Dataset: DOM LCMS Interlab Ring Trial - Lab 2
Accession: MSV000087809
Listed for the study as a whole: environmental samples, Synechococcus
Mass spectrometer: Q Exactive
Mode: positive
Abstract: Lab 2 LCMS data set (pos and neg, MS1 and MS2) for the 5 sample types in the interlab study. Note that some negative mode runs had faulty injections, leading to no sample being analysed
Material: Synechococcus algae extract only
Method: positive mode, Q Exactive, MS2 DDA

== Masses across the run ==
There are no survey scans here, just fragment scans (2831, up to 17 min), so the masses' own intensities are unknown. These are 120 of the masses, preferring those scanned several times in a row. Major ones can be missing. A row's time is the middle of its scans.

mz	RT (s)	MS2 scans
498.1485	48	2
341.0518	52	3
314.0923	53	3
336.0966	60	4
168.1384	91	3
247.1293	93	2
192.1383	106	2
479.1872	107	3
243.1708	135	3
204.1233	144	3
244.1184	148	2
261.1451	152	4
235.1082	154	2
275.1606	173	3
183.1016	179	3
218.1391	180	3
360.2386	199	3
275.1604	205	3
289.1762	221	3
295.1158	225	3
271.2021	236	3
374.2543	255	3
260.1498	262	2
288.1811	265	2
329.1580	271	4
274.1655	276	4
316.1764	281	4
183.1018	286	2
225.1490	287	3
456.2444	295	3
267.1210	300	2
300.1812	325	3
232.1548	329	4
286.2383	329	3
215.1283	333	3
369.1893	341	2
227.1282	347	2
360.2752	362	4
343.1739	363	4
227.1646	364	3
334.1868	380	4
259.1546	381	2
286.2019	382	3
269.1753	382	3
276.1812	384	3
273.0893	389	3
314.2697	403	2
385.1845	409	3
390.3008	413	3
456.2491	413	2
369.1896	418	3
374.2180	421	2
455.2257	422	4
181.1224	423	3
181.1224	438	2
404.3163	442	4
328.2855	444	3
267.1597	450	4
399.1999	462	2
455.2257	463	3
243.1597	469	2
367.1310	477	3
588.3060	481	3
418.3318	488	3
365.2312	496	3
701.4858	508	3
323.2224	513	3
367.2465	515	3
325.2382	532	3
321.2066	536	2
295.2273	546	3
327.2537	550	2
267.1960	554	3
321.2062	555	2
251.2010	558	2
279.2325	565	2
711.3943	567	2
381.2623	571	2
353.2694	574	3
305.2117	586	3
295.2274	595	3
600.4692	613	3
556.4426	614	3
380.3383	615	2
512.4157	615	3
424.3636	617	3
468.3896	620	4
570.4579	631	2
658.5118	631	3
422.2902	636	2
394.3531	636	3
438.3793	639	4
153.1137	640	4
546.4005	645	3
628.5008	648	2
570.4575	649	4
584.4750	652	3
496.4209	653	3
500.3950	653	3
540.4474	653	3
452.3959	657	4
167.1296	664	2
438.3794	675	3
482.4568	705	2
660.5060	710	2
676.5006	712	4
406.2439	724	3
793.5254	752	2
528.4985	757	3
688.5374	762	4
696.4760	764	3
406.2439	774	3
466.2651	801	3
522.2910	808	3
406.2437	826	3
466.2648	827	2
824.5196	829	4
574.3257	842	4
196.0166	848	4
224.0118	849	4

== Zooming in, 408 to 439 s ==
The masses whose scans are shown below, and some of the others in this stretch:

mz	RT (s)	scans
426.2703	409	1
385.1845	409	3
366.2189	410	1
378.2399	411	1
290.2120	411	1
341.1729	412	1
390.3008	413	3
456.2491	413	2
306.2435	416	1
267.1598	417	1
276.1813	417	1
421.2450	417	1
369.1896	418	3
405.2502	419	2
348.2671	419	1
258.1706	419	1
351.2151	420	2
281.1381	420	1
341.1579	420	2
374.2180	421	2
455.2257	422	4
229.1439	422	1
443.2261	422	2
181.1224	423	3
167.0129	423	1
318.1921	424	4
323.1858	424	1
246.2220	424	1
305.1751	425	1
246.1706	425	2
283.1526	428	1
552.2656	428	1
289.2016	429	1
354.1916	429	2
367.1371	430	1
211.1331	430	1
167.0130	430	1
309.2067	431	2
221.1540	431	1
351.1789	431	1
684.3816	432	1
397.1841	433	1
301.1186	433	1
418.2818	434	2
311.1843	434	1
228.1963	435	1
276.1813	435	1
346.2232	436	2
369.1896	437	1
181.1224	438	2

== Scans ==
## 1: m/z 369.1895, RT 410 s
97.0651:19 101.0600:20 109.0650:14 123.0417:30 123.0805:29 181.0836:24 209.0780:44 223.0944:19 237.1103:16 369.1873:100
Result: Ion C17H30NaO7+, likely [M+Na]+ of C17H30O7; structure open. A better scan would help confirm this.
Peak assignments:
  m/z 97.0651 C6H9O+
  m/z 101.0600 C5H9O2+
  m/z 109.0650 C7H9O+
  m/z 123.0417 C5H8NaO2+
  m/z 181.0836 C8H14NaO3+
  m/z 209.0780 C9H14NaO4+
  m/z 223.0944 C10H16NaO4+
  m/z 237.1103 C11H18NaO4+
  m/z 369.1873 C17H30NaO7+ (precursor)

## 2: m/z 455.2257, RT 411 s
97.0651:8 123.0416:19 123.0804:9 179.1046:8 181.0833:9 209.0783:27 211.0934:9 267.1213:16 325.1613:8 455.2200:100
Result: Ranked ion formulas (unconfirmed): C21H36NaO9+ 0.23. Small ions: 97.0651 C6H9O+.

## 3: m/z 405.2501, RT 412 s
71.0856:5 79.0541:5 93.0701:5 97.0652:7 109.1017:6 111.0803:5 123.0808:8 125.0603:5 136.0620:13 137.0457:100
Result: Ranked ion formulas (unconfirmed): C21H41O3S2+ 0.39; C21H33N4O4+ 0.38. Small ions: 137.0457 C5H5N4O+, 136.0620 C5H6N5+, 109.1017 C8H13+, 97.0652 C6H9O+, 93.0701 C7H9+, 71.0856 C5H11+.

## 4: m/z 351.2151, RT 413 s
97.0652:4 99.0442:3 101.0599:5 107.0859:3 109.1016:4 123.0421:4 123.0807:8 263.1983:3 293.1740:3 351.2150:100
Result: Tentative composition C18H32NaO5+. This spectrum alone may not be enough to confirm it.
Peak assignments:
  m/z 97.0652 C6H9O+
  m/z 99.0442 C5H7O2+
  m/z 101.0599 C5H9O2+
  m/z 107.0859 C8H11+
  m/z 109.1016 C8H13+
  m/z 123.0421 C5H8NaO2+
  m/z 263.1983 C15H28NaO2+ (loss of C3H4O3)
  m/z 351.2150 C18H32NaO5+ (precursor)

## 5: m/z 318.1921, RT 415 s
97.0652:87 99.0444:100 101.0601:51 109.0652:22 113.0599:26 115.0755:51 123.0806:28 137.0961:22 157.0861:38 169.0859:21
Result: Ion C15H28NO6+, likely [M+NH4]+ of C15H24O6; structure open.
Peak assignments:
  m/z 97.0652 C6H9O+
  m/z 99.0444 C5H7O2+
  m/z 101.0601 C5H9O2+
  m/z 109.0652 C7H9O+
  m/z 113.0599 C6H9O2+
  m/z 115.0755 C6H11O2+
  m/z 157.0861 C8H13O3+
  m/z 169.0859 C9H13O3+

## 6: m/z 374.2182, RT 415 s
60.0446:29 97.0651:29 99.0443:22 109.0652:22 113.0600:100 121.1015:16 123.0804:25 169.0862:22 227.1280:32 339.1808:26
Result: Composition C18H32NO7+; not identified further.
Peak assignments:
  m/z 97.0651 C6H9O+
  m/z 99.0443 C5H7O2+
  m/z 109.0652 C7H9O+
  m/z 113.0600 C6H9O2+
  m/z 169.0862 C9H13O3+
  m/z 227.1280 C12H19O4+
  m/z 339.1808 C18H27O6+ (loss of H2O + NH3)

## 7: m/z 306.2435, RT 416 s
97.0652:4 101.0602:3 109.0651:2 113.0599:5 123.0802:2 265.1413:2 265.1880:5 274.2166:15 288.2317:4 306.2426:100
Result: Composition C19H32NO2+; not identified further.
Peak assignments:
  m/z 97.0652 C6H9O+
  m/z 101.0602 C5H9O2+
  m/z 109.0651 C7H9O+
  m/z 113.0599 C6H9O2+
  m/z 274.2166 C18H28NO+ (loss of CH4O)
  m/z 288.2317 C19H30NO+ (loss of H2O)
  m/z 306.2426 C19H32NO2+ (precursor)

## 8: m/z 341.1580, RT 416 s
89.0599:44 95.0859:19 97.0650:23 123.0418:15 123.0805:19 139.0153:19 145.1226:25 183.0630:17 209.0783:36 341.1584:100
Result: Ion C15H26NaO7+, likely [M+Na]+ of C15H26O7; structure open. Another ion of the same compound would help confirm this.
Peak assignments:
  m/z 89.0599 C4H9O2+
  m/z 95.0859 C7H11+
  m/z 97.0650 C6H9O+
  m/z 123.0418 C5H8NaO2+
  m/z 145.1226 C8H17O2+
  m/z 183.0630 C7H12NaO4+
  m/z 209.0783 C9H14NaO4+
  m/z 341.1584 C15H26NaO7+ (precursor)

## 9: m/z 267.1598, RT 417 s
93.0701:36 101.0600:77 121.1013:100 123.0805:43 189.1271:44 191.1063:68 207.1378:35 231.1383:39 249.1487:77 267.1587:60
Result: Composition C15H23O4+; not identified further.
Peak assignments:
  m/z 93.0701 C7H9+
  m/z 101.0600 C5H9O2+
  m/z 189.1271 C13H17O+ (loss of C2H6O3)
  m/z 191.1063 C12H15O2+ (loss of C3H8O2)
  m/z 207.1378 C13H19O2+ (loss of C2H4O2)
  m/z 231.1383 C15H19O2+ (loss of 2 H2O)
  m/z 249.1487 C15H21O3+ (loss of H2O)
  m/z 267.1587 C15H23O4+ (precursor)

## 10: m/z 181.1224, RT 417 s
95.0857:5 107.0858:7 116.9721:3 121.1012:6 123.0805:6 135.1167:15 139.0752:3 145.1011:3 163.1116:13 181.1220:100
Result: [M+H]+ of Dihydroactinidiolide (C11H16O2); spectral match. CC1(C)CCCC2(C)OC(=O)C=C12. (Organoheterocyclic compounds / Benzofurans).
Peak assignments:
  m/z 95.0857 C7H11+ (loss of C4H6O2)
  m/z 107.0858 C8H11+ (loss of C3H6O2)
  m/z 135.1167 C10H15+ (loss of CH2O2)
  m/z 139.0752 C8H11O2+ (loss of C3H6)
  m/z 145.1011 C11H13+ (loss of 2 H2O)
  m/z 163.1116 C11H15O+ (loss of H2O)
  m/z 181.1220 C11H17O2+ (precursor)

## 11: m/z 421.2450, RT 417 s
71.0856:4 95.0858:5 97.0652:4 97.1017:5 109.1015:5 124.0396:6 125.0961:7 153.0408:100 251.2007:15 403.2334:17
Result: Tentative composition C20H37O9+. Another ion of the same compound would help confirm this.

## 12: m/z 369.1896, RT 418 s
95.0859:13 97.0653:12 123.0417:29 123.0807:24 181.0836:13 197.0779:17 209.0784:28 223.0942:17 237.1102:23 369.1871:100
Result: Ion C17H30NaO7+, likely [M+Na]+ of C17H30O7; structure open. A better scan would help confirm this.
Peak assignments:
  m/z 95.0859 C7H11+
  m/z 97.0653 C6H9O+
  m/z 123.0417 C5H8NaO2+
  m/z 181.0836 C8H14NaO3+
  m/z 197.0779 C8H14NaO4+
  m/z 209.0784 C9H14NaO4+
  m/z 223.0942 C10H16NaO4+
  m/z 237.1102 C11H18NaO4+
  m/z 369.1871 C17H30NaO7+ (precursor)

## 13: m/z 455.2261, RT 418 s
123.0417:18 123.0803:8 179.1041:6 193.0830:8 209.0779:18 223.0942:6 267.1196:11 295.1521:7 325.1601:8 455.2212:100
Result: Ranked ion formulas (unconfirmed): C21H36NaO9+ 0.22.

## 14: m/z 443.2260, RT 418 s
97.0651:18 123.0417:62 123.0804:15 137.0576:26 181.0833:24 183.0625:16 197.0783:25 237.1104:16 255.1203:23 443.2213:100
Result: Ranked ion formulas (unconfirmed): C20H36NaO9+ 0.32. Small ions: 97.0651 C6H9O+.

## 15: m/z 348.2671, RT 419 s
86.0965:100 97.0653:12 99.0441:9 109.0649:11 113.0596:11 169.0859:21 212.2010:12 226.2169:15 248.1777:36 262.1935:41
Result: Small ions: 113.0596 C6H9O2+, 109.0649 C7H9O+, 99.0441 C5H7O2+, 97.0653 C6H9O+, 86.0965 C5H12N+. Commonly read as 86.0965 (leucine or isoleucine immonium), though other structures fit.

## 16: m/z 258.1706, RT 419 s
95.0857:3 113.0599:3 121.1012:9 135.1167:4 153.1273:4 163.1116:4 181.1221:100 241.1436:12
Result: Composition C13H24NO4+; not identified further.
Peak assignments:
  m/z 153.1273 C10H17O+
  m/z 163.1116 C11H15O+
  m/z 181.1221 C11H17O2+ (loss of C2H7NO2)
  m/z 241.1436 C13H21O4+ (loss of NH3)

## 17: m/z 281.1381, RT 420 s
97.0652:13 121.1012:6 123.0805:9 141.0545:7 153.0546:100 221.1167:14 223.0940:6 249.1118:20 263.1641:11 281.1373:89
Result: Composition C15H21O5+; not identified further.
Peak assignments:
  m/z 97.0652 C6H9O+
  m/z 141.0545 C7H9O3+
  m/z 153.0546 C8H9O3+
  m/z 221.1167 C13H17O3+ (loss of C2H4O2)
  m/z 249.1118 C14H17O4+ (loss of CH4O)
  m/z 281.1373 C15H21O5+ (precursor)

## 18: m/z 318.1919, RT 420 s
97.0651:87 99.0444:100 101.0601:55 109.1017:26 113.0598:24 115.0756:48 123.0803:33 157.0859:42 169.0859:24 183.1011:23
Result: Composition C15H28NO6+; not identified further.
Peak assignments:
  m/z 97.0651 C6H9O+
  m/z 99.0444 C5H7O2+
  m/z 101.0601 C5H9O2+
  m/z 109.1017 C8H13+
  m/z 113.0598 C6H9O2+
  m/z 115.0756 C6H11O2+
  m/z 157.0859 C8H13O3+
  m/z 169.0859 C9H13O3+
  m/z 183.1011 C10H15O3+

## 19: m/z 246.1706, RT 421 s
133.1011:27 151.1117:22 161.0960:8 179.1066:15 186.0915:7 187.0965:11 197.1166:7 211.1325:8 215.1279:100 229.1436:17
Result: Composition C12H24NO4+; not identified further.
Peak assignments:
  m/z 133.1011 C10H13+
  m/z 151.1117 C10H15O+
  m/z 161.0960 C11H13O+
  m/z 179.1066 C11H15O2+
  m/z 187.0965 C9H15O4+ (loss of C3H9N)
  m/z 197.1166 C11H17O3+
  m/z 211.1325 C12H19O3+ (loss of H2O + NH3)
  m/z 215.1279 C11H19O4+ (loss of CH5N)
  m/z 229.1436 C12H21O4+ (loss of NH3)

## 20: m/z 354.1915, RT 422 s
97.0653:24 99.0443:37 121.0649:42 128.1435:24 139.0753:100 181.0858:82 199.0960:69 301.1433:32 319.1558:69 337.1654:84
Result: Composition C18H28NO6+; not identified further.
Peak assignments:
  m/z 97.0653 C6H9O+
  m/z 99.0443 C5H7O2+
  m/z 121.0649 C8H9O+
  m/z 139.0753 C8H11O2+
  m/z 181.0858 C10H13O3+
  m/z 199.0960 C10H15O4+
  m/z 301.1433 C18H21O4+ (loss of 2 H2O + NH3)
  m/z 337.1654 C18H25O6+ (loss of NH3)

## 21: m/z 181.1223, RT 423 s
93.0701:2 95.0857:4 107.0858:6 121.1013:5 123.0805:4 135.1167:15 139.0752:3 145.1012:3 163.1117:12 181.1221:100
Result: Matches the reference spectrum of Dihydroactinidiolide. Formula C11H16O2, ion [M+H]+, structure CC1(C)CCCC2(C)OC(=O)C=C12. Compound class: Benzofurans.
Peak assignments:
  m/z 93.0701 C7H9+ (loss of C4H8O2)
  m/z 95.0857 C7H11+ (loss of C4H6O2)
  m/z 107.0858 C8H11+ (loss of C3H6O2)
  m/z 135.1167 C10H15+ (loss of CH2O2)
  m/z 139.0752 C8H11O2+ (loss of C3H6)
  m/z 145.1012 C11H13+ (loss of 2 H2O)
  m/z 163.1117 C11H15O+ (loss of H2O)
  m/z 181.1221 C11H17O2+ (precursor)

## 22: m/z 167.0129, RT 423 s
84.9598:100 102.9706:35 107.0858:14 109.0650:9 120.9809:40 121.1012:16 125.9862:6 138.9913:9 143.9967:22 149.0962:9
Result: Likely inorganic or metal-containing ion.

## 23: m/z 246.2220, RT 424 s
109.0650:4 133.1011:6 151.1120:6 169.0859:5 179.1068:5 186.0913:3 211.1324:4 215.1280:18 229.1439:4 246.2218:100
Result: Small ions: 133.1011 C10H13+.

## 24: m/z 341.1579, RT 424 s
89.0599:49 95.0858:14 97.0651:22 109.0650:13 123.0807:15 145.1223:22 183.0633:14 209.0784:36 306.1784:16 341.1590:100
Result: Tentative composition C15H26NaO7+. Another ion of the same compound would help confirm this.
Peak assignments:
  m/z 89.0599 C4H9O2+
  m/z 95.0858 C7H11+
  m/z 97.0651 C6H9O+
  m/z 109.0650 C7H9O+
  m/z 145.1223 C8H17O2+
  m/z 183.0633 C7H12NaO4+
  m/z 209.0784 C9H14NaO4+
  m/z 341.1590 C15H26NaO7+ (precursor)

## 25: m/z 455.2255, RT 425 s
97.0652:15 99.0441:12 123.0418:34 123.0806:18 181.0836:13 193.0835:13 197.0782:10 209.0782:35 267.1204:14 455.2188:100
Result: Ranked ion formulas (unconfirmed): C21H36NaO9+ 0.16. Small ions: 99.0441 C5H7O2+, 97.0652 C6H9O+.

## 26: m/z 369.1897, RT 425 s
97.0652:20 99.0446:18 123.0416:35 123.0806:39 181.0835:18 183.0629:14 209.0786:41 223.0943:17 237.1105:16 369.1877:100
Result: Ion C17H30NaO7+, likely [M+Na]+ of C17H30O7; structure open.
Peak assignments:
  m/z 97.0652 C6H9O+
  m/z 99.0446 C5H7O2+
  m/z 123.0416 C5H8NaO2+
  m/z 181.0835 C8H14NaO3+
  m/z 183.0629 C7H12NaO4+
  m/z 209.0786 C9H14NaO4+
  m/z 223.0943 C10H16NaO4+
  m/z 237.1105 C11H18NaO4+
  m/z 369.1877 C17H30NaO7+ (precursor)

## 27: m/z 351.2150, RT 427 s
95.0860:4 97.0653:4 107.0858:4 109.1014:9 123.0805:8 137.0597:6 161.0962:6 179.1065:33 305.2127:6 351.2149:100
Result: Tentative composition C18H32NaO5+. This spectrum alone may not be enough to confirm it.
Peak assignments:
  m/z 95.0860 C7H11+
  m/z 97.0653 C6H9O+
  m/z 107.0858 C8H11+
  m/z 109.1014 C8H13+
  m/z 137.0597 C8H9O2+
  m/z 161.0962 C11H13O+
  m/z 179.1065 C11H15O2+
  m/z 351.2149 C18H32NaO5+ (precursor)

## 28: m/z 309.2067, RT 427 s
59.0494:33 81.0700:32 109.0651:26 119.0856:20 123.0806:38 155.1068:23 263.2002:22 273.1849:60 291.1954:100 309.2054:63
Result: Composition C18H29O4+; not identified further.
Peak assignments:
  m/z 59.0494 C3H7O+
  m/z 81.0700 C6H9+
  m/z 109.0651 C7H9O+
  m/z 119.0856 C9H11+
  m/z 155.1068 C9H15O2+
  m/z 263.2002 C17H27O2+ (loss of CH2O2)
  m/z 273.1849 C18H25O2+ (loss of 2 H2O)
  m/z 291.1954 C18H27O3+ (loss of H2O)
  m/z 309.2054 C18H29O4+ (precursor)

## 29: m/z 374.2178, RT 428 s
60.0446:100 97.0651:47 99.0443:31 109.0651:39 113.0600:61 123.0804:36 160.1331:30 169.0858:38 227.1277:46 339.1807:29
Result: Composition C18H32NO7+; not identified further.
Peak assignments:
  m/z 97.0651 C6H9O+
  m/z 99.0443 C5H7O2+
  m/z 109.0651 C7H9O+
  m/z 113.0600 C6H9O2+
  m/z 160.1331 C8H18NO2+
  m/z 169.0858 C9H13O3+
  m/z 227.1277 C12H19O4+
  m/z 339.1807 C18H27O6+ (loss of H2O + NH3)

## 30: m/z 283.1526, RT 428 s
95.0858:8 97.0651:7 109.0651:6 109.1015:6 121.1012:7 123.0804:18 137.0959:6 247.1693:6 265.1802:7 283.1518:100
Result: Small ions: 109.1015 C8H13+, 109.0651 C7H9O+, 97.0651 C6H9O+, 95.0858 C7H11+.

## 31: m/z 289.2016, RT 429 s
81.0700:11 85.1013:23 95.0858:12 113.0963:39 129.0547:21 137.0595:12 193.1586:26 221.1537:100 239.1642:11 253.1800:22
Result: Ion C15H29O5+, likely [M+H]+ of C15H28O5; structure open.
Peak assignments:
  m/z 81.0700 C6H9+
  m/z 85.1013 C6H13+
  m/z 95.0858 C7H11+
  m/z 113.0963 C7H13O+
  m/z 129.0547 C6H9O3+
  m/z 137.0595 C8H9O2+
  m/z 193.1586 C13H21O+
  m/z 221.1537 C14H21O2+
  m/z 239.1642 C14H23O3+
  m/z 253.1800 C15H25O3+ (loss of 2 H2O)

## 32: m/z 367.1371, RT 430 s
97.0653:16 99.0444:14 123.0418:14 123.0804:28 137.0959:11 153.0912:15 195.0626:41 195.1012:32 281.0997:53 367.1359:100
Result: Tentative composition C16H24NaO8+.
Peak assignments:
  m/z 97.0653 C6H9O+
  m/z 99.0444 C5H7O2+
  m/z 123.0418 C5H8NaO2+
  m/z 153.0912 C9H13O2+
  m/z 195.0626 C8H12NaO4+
  m/z 195.1012 C11H15O3+
  m/z 281.0997 C12H18NaO6+ (loss of C4H6O2)
  m/z 367.1359 C16H24NaO8+ (precursor)

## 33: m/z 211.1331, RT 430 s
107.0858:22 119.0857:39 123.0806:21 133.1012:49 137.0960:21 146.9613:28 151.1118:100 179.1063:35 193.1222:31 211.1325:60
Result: Composition C12H19O3+; not identified further.
Peak assignments:
  m/z 107.0858 C8H11+
  m/z 119.0857 C9H11+ (loss of C3H8O3)
  m/z 133.1012 C10H13+ (loss of C2H6O3)
  m/z 151.1118 C10H15O+ (loss of C2H4O2)
  m/z 179.1063 C11H15O2+ (loss of CH4O)
  m/z 193.1222 C12H17O2+ (loss of H2O)
  m/z 211.1325 C12H19O3+ (precursor)

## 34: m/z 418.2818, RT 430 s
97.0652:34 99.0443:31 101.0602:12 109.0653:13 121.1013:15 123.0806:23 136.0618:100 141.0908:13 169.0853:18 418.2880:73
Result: Ranked ion formulas (unconfirmed): C22H36N5O3+ 0.43. Small ions: 141.0908 C8H13O2+, 136.0618 C5H6N5+, 109.0653 C7H9O+, 101.0602 C5H9O2+, 99.0443 C5H7O2+, 97.0652 C6H9O+. Commonly read as 136.0618 (protonated adenine), though other structures fit.

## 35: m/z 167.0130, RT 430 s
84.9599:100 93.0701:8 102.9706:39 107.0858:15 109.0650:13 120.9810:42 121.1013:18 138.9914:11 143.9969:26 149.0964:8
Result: Likely inorganic or metal-containing ion. A better scan would help confirm this.

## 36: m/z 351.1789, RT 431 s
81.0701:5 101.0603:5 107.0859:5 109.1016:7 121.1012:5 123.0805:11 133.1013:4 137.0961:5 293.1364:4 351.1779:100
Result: Tentative composition C17H28NaO6+. Another ion of the same compound would help confirm this.
Peak assignments:
  m/z 81.0701 C6H9+
  m/z 101.0603 C5H9O2+
  m/z 107.0859 C8H11+
  m/z 109.1016 C8H13+
  m/z 133.1013 C10H13+
  m/z 293.1364 C14H22NaO5+ (loss of C3H6O)
  m/z 351.1779 C17H28NaO6+ (precursor)

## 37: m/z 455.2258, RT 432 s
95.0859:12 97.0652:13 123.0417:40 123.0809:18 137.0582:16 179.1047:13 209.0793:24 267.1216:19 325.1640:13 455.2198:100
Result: Ranked ion formulas (unconfirmed): C21H36NaO9+ 0.23. Small ions: 97.0652 C6H9O+, 95.0859 C7H11+.

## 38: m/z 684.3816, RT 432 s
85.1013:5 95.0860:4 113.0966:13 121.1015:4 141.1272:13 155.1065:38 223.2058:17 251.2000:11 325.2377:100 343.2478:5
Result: Ranked ion formulas (unconfirmed): C31H58NO15+ 0.72. Top candidate: [M+NH4]+ of C31H54O15. Under C31H58NO15+: peaks explained: 343.2478 C19H35O5+, 325.2377 C19H33O4+, 251.2000 C16H27O2+, 223.2058 C15H27O+, 155.1065 C9H15O2+, 141.1272 C9H17O+, 113.0966 C7H13O+, 95.0860 C7H11+, 85.1013 C6H13+.

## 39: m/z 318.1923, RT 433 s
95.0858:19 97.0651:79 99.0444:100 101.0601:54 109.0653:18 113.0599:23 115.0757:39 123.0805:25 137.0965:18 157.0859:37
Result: Ion C15H28NO6+, likely [M+NH4]+ of C15H24O6; structure open.
Peak assignments:
  m/z 95.0858 C7H11+
  m/z 97.0651 C6H9O+
  m/z 99.0444 C5H7O2+
  m/z 101.0601 C5H9O2+
  m/z 109.0653 C7H9O+
  m/z 113.0599 C6H9O2+
  m/z 115.0757 C6H11O2+
  m/z 157.0859 C8H13O3+

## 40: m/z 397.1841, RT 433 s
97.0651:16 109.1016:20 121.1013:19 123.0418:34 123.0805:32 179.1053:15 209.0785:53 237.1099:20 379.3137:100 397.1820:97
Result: Ion C18H30NaO8+, likely [M+Na]+ of C18H30O8; structure open.
Peak assignments:
  m/z 97.0651 C6H9O+
  m/z 109.1016 C8H13+
  m/z 123.0418 C5H8NaO2+
  m/z 179.1053 C9H16NaO2+
  m/z 209.0785 C9H14NaO4+
  m/z 237.1099 C11H18NaO4+
  m/z 397.1820 C18H30NaO8+ (precursor)

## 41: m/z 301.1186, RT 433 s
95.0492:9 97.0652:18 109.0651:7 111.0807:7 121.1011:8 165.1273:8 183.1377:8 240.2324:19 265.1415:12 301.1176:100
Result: Neutral losses: HCl to 265.1415. Small ions: 165.1273 C11H17O+, 111.0807 C7H11O+, 109.0651 C7H9O+, 97.0652 C6H9O+, 95.0492 C6H7O+.

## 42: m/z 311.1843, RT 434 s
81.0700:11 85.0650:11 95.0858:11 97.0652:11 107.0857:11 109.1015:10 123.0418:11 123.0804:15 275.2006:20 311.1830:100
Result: Elutes with scan 31, and the two masses fit one molecule, C15H28O5, as [M+H]+ there and [M+Na]+ here. Going by this scan only: Small ions: 109.1015 C8H13+, 107.0857 C8H11+, 97.0652 C6H9O+, 95.0858 C7H11+, 85.0650 C5H9O+, 81.0700 C6H9+.

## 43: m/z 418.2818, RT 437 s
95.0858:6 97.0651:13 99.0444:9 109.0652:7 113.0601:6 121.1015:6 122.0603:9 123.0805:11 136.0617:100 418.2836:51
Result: Ranked ion formulas (unconfirmed): C22H36N5O3+ 0.45. Small ions: 136.0617 C5H6N5+, 122.0603 C7H8NO+, 113.0601 C6H9O2+, 109.0652 C7H9O+, 99.0444 C5H7O2+, 97.0651 C6H9O+, 95.0858 C7H11+. Commonly read as 136.0617 (protonated adenine), though other structures fit.

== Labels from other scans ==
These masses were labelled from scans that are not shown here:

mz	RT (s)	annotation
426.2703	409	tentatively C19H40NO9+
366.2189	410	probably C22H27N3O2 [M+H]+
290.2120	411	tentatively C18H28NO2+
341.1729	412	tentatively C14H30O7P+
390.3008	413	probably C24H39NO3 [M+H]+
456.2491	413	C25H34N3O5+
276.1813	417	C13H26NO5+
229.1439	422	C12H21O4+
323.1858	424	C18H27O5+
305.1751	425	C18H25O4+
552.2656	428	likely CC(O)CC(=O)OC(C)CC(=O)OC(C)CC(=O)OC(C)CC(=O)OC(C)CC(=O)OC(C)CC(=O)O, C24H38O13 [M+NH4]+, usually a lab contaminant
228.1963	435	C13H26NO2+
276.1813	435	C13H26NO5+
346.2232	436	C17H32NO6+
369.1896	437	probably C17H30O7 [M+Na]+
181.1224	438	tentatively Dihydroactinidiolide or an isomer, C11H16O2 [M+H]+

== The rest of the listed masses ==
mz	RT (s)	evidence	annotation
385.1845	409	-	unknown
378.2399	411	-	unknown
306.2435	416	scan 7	C19H32NO2+
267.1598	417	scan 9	C15H23O4+
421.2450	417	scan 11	tentatively C20H37O9+
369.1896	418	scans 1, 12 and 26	probably C17H30O7 [M+Na]+
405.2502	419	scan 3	unknown
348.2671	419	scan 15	unknown
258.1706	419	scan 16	C13H24NO4+
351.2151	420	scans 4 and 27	tentatively C18H32NaO5+
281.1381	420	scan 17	C15H21O5+
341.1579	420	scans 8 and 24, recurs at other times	probably C15H26O7 [M+Na]+ (perhaps background, or a peak's tail)
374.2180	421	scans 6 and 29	C18H32NO7+
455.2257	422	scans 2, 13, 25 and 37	unknown
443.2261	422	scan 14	unknown
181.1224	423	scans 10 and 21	putatively Dihydroactinidiolide, C11H16O2 [M+H]+
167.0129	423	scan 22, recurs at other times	probably an inorganic or metal-containing ion (perhaps background, or a peak's tail)
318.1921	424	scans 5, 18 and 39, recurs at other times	probably C15H24O6 [M+NH4]+ (perhaps background, or a peak's tail)
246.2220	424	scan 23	unknown
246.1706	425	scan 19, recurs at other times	C12H24NO4+ (perhaps background, or a peak's tail)
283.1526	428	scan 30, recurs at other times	unknown (perhaps background, or a peak's tail)
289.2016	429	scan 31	probably C15H28O5 [M+H]+
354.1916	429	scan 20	C18H28NO6+
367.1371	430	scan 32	tentatively C16H24NaO8+
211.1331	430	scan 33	C12H19O3+
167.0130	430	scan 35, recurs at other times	probably an inorganic or metal-containing ion (perhaps background, or a peak's tail)
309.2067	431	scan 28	C18H29O4+
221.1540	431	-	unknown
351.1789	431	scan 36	tentatively C17H28NaO6+
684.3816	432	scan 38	unknown
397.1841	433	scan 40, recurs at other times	probably C18H30O8 [M+Na]+ (perhaps background, or a peak's tail)
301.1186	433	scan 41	unknown
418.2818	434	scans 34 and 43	unknown
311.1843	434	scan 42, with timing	probably [M+Na]+ of the molecule that gives 289.2016 (C15H28O5)

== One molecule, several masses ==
- At 429 s, 2 masses probably come from one molecule, C15H28O5: 289.2016 [M+H]+ and 311.1843 [M+Na]+.